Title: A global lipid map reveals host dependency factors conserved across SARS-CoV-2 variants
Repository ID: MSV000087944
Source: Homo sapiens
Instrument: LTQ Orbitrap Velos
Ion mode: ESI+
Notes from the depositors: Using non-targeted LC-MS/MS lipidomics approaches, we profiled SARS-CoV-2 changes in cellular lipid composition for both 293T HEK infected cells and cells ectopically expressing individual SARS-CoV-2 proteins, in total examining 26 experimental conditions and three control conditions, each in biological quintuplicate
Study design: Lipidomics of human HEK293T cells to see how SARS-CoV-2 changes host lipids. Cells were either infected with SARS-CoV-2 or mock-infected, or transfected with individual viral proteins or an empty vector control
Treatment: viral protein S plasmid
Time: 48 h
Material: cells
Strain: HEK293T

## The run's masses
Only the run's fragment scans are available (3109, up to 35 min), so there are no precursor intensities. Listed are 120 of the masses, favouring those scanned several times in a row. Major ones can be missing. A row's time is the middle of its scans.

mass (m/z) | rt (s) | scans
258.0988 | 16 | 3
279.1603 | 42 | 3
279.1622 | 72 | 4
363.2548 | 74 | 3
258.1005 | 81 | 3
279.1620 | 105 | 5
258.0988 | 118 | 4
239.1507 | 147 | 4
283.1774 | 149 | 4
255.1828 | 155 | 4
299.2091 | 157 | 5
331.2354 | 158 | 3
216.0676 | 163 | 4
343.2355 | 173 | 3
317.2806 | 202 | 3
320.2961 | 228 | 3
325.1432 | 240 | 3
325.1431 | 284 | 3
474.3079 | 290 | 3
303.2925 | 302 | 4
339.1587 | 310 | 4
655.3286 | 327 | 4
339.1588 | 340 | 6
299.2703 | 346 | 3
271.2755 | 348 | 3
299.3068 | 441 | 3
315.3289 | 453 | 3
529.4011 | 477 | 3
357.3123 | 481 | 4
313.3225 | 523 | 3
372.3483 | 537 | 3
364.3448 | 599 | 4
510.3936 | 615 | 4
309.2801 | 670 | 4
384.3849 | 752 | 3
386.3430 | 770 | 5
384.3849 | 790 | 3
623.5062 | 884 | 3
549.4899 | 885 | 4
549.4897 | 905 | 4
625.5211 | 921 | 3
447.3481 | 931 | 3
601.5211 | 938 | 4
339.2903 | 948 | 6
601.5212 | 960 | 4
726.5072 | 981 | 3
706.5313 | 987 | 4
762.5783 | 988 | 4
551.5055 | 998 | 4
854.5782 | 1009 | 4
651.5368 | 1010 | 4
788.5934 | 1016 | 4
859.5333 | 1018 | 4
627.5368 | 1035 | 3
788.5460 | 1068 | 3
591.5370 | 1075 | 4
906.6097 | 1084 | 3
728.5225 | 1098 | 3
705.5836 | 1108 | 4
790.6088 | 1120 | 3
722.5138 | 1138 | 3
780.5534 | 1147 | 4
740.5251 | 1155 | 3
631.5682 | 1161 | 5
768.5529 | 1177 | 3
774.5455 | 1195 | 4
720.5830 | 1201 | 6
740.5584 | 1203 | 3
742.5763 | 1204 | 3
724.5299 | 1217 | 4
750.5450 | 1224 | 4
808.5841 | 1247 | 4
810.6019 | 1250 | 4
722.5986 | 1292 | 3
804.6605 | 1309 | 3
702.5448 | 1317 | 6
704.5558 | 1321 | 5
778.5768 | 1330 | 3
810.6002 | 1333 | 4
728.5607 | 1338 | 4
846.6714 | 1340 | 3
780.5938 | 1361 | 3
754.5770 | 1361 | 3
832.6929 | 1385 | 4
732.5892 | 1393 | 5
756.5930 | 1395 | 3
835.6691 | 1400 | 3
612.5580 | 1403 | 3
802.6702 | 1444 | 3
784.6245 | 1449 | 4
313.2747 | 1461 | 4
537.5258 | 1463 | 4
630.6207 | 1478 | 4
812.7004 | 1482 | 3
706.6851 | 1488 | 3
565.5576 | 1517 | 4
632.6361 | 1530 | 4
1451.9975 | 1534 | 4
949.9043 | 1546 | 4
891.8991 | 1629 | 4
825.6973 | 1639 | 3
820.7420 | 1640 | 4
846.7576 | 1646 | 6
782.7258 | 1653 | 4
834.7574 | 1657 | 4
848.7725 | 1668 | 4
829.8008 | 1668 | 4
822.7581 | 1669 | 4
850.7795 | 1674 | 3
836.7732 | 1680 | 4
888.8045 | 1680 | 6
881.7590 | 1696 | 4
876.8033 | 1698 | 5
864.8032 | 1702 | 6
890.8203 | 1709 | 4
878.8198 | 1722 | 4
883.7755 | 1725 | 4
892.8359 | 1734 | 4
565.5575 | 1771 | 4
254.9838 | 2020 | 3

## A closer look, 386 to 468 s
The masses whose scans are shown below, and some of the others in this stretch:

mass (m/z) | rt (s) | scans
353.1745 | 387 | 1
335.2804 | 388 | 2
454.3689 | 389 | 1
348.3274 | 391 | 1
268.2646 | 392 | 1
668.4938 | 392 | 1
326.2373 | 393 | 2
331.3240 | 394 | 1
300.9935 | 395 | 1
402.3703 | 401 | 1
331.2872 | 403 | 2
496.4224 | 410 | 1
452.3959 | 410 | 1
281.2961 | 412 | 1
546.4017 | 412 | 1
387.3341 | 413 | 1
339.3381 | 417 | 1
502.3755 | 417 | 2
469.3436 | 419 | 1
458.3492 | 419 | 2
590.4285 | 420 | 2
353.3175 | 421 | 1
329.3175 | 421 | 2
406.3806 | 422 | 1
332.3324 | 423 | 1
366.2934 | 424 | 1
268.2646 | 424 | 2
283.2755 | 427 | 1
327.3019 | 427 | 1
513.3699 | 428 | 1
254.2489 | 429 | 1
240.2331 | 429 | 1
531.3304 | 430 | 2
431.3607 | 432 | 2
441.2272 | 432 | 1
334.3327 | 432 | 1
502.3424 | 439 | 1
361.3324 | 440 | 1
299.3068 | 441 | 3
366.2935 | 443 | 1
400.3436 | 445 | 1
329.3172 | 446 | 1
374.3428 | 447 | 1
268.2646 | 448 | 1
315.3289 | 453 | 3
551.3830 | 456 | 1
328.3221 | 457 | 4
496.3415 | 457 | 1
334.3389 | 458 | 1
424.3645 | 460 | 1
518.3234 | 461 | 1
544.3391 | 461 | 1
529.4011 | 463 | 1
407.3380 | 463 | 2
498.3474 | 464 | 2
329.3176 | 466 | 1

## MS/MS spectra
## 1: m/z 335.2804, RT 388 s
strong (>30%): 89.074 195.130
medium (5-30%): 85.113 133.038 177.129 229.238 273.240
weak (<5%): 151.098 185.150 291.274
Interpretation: Composition C18H39O5+; not identified further. This scan alone may not settle the call. Much of the strong signal is not assigned to this ion.

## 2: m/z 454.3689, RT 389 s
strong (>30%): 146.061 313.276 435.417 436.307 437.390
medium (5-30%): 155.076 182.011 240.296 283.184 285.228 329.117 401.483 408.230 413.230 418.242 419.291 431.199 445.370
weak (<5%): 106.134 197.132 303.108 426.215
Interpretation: Ion formula probably C30H48NO2+. This scan alone may not settle the call. Much of the strong signal is not assigned to this ion.

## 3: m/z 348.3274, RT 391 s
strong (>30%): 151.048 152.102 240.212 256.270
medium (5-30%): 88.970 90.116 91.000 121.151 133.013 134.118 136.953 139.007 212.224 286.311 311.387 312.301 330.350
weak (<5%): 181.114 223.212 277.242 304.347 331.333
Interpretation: Ion formula probably C23H42NO+. This scan alone may not settle the call. Much of the strong signal is not assigned to this ion.

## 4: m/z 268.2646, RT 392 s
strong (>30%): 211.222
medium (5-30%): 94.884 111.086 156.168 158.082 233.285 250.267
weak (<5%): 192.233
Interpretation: Ion formula probably C17H34NO+. This scan alone may not settle the call. Much of the strong signal is not assigned to this ion.

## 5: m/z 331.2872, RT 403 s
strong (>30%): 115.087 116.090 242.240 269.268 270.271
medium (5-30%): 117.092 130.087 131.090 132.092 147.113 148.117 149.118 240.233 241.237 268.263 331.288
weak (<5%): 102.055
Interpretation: Small ions: 130.087 C6H12NO2+, 115.087 C5H11N2O+. No formula scored well. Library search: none.

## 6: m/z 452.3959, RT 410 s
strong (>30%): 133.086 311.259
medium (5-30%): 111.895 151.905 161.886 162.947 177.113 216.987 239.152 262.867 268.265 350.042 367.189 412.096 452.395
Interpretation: Composition C24H54NO6+; not identified further. This scan alone may not settle the call.

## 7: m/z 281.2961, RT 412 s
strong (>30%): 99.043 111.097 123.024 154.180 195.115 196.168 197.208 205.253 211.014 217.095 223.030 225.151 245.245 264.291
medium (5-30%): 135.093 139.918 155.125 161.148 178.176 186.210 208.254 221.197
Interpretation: No formula scored well. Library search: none.

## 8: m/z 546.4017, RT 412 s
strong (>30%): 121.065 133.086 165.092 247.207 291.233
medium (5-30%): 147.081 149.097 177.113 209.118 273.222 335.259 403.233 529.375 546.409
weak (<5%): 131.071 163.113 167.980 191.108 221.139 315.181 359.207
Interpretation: [M+NH4]+ of C29H52O8; a weak lead is CCCCCCCCCc1ccc(OCCOCCOCCOCCOCCOCCOCCO)cc1 or something close to it. Confidence 0.51.
Peak assignments:
- 529.375 = C29H53O8+
- 403.233 = C20H35O8+
- 291.233 = C19H31O2+
- 273.222 = C19H29O+
- 247.207 = C17H27O+
- 209.118 = C12H17O3+
- 191.108 = C12H15O2+
- 165.092 = C10H13O2+
- 149.097 = C10H13O+
- 147.081 = C10H11O+
- 121.065 = C8H9O+
Structure candidates for C29H52O8 [M+NH4]+, most likely first:
- CCCCCCCCCc1ccc(OCCOCCOCCOCCOCCOCCOCCO)cc1, p=21%
- CCCCCCC(C)(C)c1ccc(OCCOCCOCCOCCOCCOCCOCCO)cc1, p=17%
- not listed, p=62%

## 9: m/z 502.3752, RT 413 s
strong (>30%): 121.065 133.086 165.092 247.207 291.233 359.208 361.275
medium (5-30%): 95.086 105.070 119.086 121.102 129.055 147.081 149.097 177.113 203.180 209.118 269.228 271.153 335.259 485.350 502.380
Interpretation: [M+NH4]+ of C27H48O7; a weak lead is CCCCCCCCCc1ccc(OCCOCCOCCOCCOCCOCCO)cc1 or something close to it. Confidence 0.51.
Peak assignments:
- 502.380 = C27H52NO7+ precursor
- 485.350 = C27H49O7+
- 359.208 = C18H31O7+
- 269.228 = C20H29+
- 247.207 = C17H27O+
- 209.118 = C12H17O3+
- 203.180 = C15H23+
- 165.092 = C10H13O2+
- 149.097 = C10H13O+
- 147.081 = C10H11O+
- 129.055 = C6H9O3+
- 121.102 = C9H13+
- 121.065 = C8H9O+
- 119.086 = C9H11+
- 105.070 = C8H9+
- 95.086 = C7H11+
Structure candidates for C27H48O7 [M+NH4]+, most likely first:
- CCCCCCCCCc1ccc(OCCOCCOCCOCCOCCOCCO)cc1, p=21%
- CCCCCCC(C)(C)c1ccc(OCCOCCOCCOCCOCCOCCO)cc1, p=9%
- not listed, p=70%

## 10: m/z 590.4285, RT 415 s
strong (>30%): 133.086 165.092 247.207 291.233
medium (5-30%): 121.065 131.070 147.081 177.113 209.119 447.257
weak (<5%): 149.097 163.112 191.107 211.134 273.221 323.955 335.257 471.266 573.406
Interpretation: [M+NH4]+ of C31H56O9; a weak lead is CCCCCCCCCc1ccc(OCCOCCOCCOCCOCCOCCOCCOCCO)cc1 or something close to it. Confidence 0.52.
Peak assignments:
- 291.233 = C19H31O2+
- 247.207 = C17H27O+
- 211.134 = C12H19O3+
- 209.119 = C12H17O3+
- 191.107 = C12H15O2+
- 165.092 = C10H13O2+
- 163.112 = C11H15O+
- 147.081 = C10H11O+
- 131.070 = C6H11O3+
- 121.065 = C8H9O+
Structure candidates for C31H56O9 [M+NH4]+, most likely first:
- CCCCCCCCCc1ccc(OCCOCCOCCOCCOCCOCCOCCOCCO)cc1, p=29%
- CCC(C)CCC(CC)c1ccc(OCCOCCOCCOCCOCCOCCOCCOCCO)cc1, p=4%
- CCCCCCC(C)(C)c1ccc(OCCOCCOCCOCCOCCOCCOCCOCCO)cc1, p=4%
- CCCCC(CCCC)c1ccc(OCCOCCOCCOCCOCCOCCOCCOCCO)cc1, p=3%
- not listed, p=60%

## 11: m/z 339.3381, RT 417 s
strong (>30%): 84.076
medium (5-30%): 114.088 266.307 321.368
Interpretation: Ion formula probably C21H43N2O+. This scan alone may not settle the call. Much of the strong signal is not assigned to this ion.

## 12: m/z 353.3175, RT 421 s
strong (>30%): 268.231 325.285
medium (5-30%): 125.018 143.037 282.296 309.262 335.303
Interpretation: Ion formula probably C21H41N2O2+. This scan alone may not settle the call. Much of the strong signal is not assigned to this ion.

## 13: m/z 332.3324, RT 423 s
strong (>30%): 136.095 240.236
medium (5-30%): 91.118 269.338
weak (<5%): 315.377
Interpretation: Ion formula probably C23H42N+. This scan alone may not settle the call. Much of the strong signal is not assigned to this ion.

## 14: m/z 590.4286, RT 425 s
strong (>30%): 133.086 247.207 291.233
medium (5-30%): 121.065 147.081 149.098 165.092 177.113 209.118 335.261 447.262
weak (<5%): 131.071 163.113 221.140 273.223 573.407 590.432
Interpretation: [M+NH4]+ of C31H56O9; a weak lead is CCCCCCCCCc1ccc(OCCOCCOCCOCCOCCOCCOCCOCCO)cc1 or something close to it. Confidence 0.52.
Peak assignments:
- 590.432 = C31H60NO9+ precursor
- 447.262 = C22H39O9+
- 291.233 = C19H31O2+
- 273.223 = C19H29O+
- 247.207 = C17H27O+
- 209.118 = C12H17O3+
- 165.092 = C10H13O2+
- 163.113 = C11H15O+
- 149.098 = C10H13O+
- 147.081 = C10H11O+
- 121.065 = C8H9O+
Structure candidates for C31H56O9 [M+NH4]+, most likely first:
- CCCCCCCCCc1ccc(OCCOCCOCCOCCOCCOCCOCCOCCO)cc1, p=32%
- CCCCCCC(C)(C)c1ccc(OCCOCCOCCOCCOCCOCCOCCOCCO)cc1, p=6%
- CCC(C)CCC(CC)c1ccc(OCCOCCOCCOCCOCCOCCOCCOCCO)cc1, p=4%
- CCCCC(CCCC)c1ccc(OCCOCCOCCOCCOCCOCCOCCOCCO)cc1, p=4%
- CCCCCC(C)(CC)c1ccc(OCCOCCOCCOCCOCCOCCOCCOCCO)cc1, p=3%
- not listed, p=51%

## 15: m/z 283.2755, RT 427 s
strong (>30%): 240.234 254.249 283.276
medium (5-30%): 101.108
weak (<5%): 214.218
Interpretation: Likely formula C17H34N2O ([M+H]+, ion C17H35N2O+). Confidence 0.88.
Peak assignments:
- 283.276 = C17H35N2O+ precursor
- 254.249 = C16H32NO+
- 240.234 = C15H30NO+
- 214.218 = C13H28NO+
- 101.108 = C5H13N2+
Structure candidates for C17H34N2O [M+H]+, most likely first:
- 1-(1,4-diazepan-1-yl)dodecan-1-one, CCCCCCCCCCCC(=O)N1CCCNCC1, p=10%
- N-methyl-N-pyrrolidin-3-yldodecanamide, CCCCCCCCCCCC(=O)N(C)C1CCNC1, p=4%
- not listed, p=86%

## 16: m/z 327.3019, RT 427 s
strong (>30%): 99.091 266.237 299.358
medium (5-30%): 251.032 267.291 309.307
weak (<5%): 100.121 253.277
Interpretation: Ion formula probably C19H39N2O2+. This scan alone may not settle the call. Much of the strong signal is not assigned to this ion.

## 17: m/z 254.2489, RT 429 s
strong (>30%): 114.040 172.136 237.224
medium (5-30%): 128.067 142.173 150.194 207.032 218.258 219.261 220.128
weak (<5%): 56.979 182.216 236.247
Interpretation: Ion formula probably C16H32NO+. This scan alone may not settle the call. Much of the strong signal is not assigned to this ion.

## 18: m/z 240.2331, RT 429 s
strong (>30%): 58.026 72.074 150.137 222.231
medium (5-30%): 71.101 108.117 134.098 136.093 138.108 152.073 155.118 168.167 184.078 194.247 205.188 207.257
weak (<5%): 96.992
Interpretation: Ion formula probably C15H30NO+. Possibly formed in the source. Much of the strong signal is not assigned to this ion.

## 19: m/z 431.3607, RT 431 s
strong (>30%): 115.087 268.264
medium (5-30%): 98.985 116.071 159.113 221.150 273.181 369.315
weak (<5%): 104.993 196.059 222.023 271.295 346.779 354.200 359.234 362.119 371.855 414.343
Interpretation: Small ions: 159.113 C7H15N2O2+, 116.071 C5H10NO2+, 115.087 C5H11N2O+. No formula scored well. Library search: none.

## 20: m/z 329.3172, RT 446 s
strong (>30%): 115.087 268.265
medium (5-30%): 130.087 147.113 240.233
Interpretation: Likely formula C19H40N2O2 ([M+H]+, ion C19H41N2O2+). Confidence 0.71.
Peak assignments:
- 268.265 = C17H34NO+
- 240.233 = C15H30NO+
- 147.113 = C6H15N2O2+
- 130.087 = C6H12NO2+
- 115.087 = C5H11N2O+
Structure candidates for C19H40N2O2 [M+H]+, most likely first:
- N,N-dimethyl-3-(tetradecanoylamino)propan-1-amine oxide, CCCCCCCCCCCCCC(=O)NCCC[N+](C)(C)[O-], p=20%
- not listed, p=80%

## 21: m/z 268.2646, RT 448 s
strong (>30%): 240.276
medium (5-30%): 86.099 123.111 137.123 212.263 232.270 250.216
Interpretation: Ion formula probably C17H34NO+. This scan alone may not settle the call. Much of the strong signal is not assigned to this ion.

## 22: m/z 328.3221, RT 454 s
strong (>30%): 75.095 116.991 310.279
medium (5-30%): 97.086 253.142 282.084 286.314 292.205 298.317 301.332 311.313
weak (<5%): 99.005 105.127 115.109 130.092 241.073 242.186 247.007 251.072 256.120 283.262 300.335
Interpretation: Ion formula probably C20H42NO2+. Much of the strong signal is not assigned to this ion.

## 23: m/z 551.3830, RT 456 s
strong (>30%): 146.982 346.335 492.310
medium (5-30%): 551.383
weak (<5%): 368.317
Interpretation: Ion formula probably C32H52N2NaO4+. Another ion of the same compound would help confirm this. Confidence 0.58.
Peak assignments:
- 551.383 = C32H52N2NaO4+ precursor
- 492.310 = C29H43NNaO4+
- 368.317 = C22H42NO3+
- 346.335 = C23H42N2+•

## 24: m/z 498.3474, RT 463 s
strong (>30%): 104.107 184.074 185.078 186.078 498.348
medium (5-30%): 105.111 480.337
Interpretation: Ion formula probably C24H51NO7P+. What was isolated is the M+2 isotope of that ion. Confidence 0.64.

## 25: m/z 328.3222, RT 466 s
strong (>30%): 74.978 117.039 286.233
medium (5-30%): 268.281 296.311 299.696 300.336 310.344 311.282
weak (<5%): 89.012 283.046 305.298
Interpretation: Composition C20H42NO2+; not identified further. Much of the strong signal is not assigned to this ion.

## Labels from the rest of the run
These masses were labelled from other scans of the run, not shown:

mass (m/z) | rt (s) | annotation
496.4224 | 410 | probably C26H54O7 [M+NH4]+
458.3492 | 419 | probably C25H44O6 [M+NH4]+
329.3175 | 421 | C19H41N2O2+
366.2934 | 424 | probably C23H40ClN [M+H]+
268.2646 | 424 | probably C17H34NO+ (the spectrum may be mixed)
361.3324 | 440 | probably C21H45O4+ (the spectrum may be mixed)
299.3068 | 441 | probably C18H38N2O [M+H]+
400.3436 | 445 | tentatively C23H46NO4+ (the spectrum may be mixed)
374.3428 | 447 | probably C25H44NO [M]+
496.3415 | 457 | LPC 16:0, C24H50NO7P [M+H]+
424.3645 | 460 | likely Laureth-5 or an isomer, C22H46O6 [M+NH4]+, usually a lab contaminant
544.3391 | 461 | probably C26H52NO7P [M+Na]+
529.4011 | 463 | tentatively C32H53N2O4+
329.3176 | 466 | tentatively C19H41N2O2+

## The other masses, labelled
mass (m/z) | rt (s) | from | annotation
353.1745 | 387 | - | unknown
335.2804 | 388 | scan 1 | probably C18H39O5+ (the spectrum may be mixed)
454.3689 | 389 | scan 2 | tentatively C30H48NO2+ (the spectrum may be mixed)
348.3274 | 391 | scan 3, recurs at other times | tentatively C23H42NO+ (the spectrum may be mixed) (perhaps background, or a peak's tail)
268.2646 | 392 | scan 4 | tentatively C17H34NO+ (the spectrum may be mixed)
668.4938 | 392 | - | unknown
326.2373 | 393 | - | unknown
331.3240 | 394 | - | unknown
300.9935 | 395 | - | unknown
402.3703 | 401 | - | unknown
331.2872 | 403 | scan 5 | unknown
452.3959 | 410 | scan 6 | probably C24H54NO6+
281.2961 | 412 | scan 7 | unknown
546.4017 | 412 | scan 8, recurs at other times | tentatively CCCCCCCCCc1ccc(OCCOCCOCCOCCOCCOCCOCCO)cc1 or an isomer, C29H52O8 [M+NH4]+, usually a lab contaminant (perhaps background, or a peak's tail)
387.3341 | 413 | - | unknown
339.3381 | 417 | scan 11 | tentatively C21H43N2O+ (the spectrum may be mixed)
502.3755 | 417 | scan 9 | tentatively CCCCCCCCCc1ccc(OCCOCCOCCOCCOCCOCCO)cc1 or an isomer, C27H48O7 [M+NH4]+, usually a lab contaminant
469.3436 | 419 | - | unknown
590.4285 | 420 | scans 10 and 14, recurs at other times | tentatively CCCCCCCCCc1ccc(OCCOCCOCCOCCOCCOCCOCCOCCO)cc1 or an isomer, C31H56O9 [M+NH4]+, usually a lab contaminant (perhaps background, or a peak's tail)
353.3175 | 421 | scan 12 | tentatively C21H41N2O2+ (the spectrum may be mixed)
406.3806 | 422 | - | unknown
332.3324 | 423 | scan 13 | tentatively C23H42N+ (the spectrum may be mixed)
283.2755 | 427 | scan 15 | probably C17H34N2O [M+H]+
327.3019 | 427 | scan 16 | tentatively C19H39N2O2+ (the spectrum may be mixed)
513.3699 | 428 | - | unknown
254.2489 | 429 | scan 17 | tentatively C16H32NO+ (the spectrum may be mixed)
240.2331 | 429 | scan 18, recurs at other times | tentatively C15H30NO+ (the spectrum may be mixed) (perhaps background, or a peak's tail)
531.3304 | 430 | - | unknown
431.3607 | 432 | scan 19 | unknown
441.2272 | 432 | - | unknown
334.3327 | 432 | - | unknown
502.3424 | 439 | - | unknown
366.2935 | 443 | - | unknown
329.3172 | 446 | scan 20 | probably C19H40N2O2 [M+H]+
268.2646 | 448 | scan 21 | tentatively C17H34NO+ (the spectrum may be mixed)
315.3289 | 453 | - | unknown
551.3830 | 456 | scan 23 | tentatively C32H52N2NaO4+
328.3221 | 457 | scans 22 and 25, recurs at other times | tentatively C20H42NO2+ (the spectrum may be mixed) (perhaps background, or a peak's tail)
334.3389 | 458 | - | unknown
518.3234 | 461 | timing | probably [M+Na]+ of the molecule that gives 496.3415 (LPC 16:0)
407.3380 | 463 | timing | probably [M+H]+ of the molecule that gives 424.3645 (likely Laureth-5 or an isomer), usually a lab contaminant
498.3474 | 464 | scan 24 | perhaps an isotope peak of C24H51NO7P+

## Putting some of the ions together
- At 457 s, 2 masses probably come from one molecule, LPC 16:0 (C24H50NO7P): 496.3415 [M+H]+ and 518.3234 [M+Na]+.
- At 460 s, 2 masses probably come from one molecule, likely Laureth-5 or an isomer (C22H46O6), usually a lab contaminant: 424.3645 [M+NH4]+ and 407.3380 [M+H]+.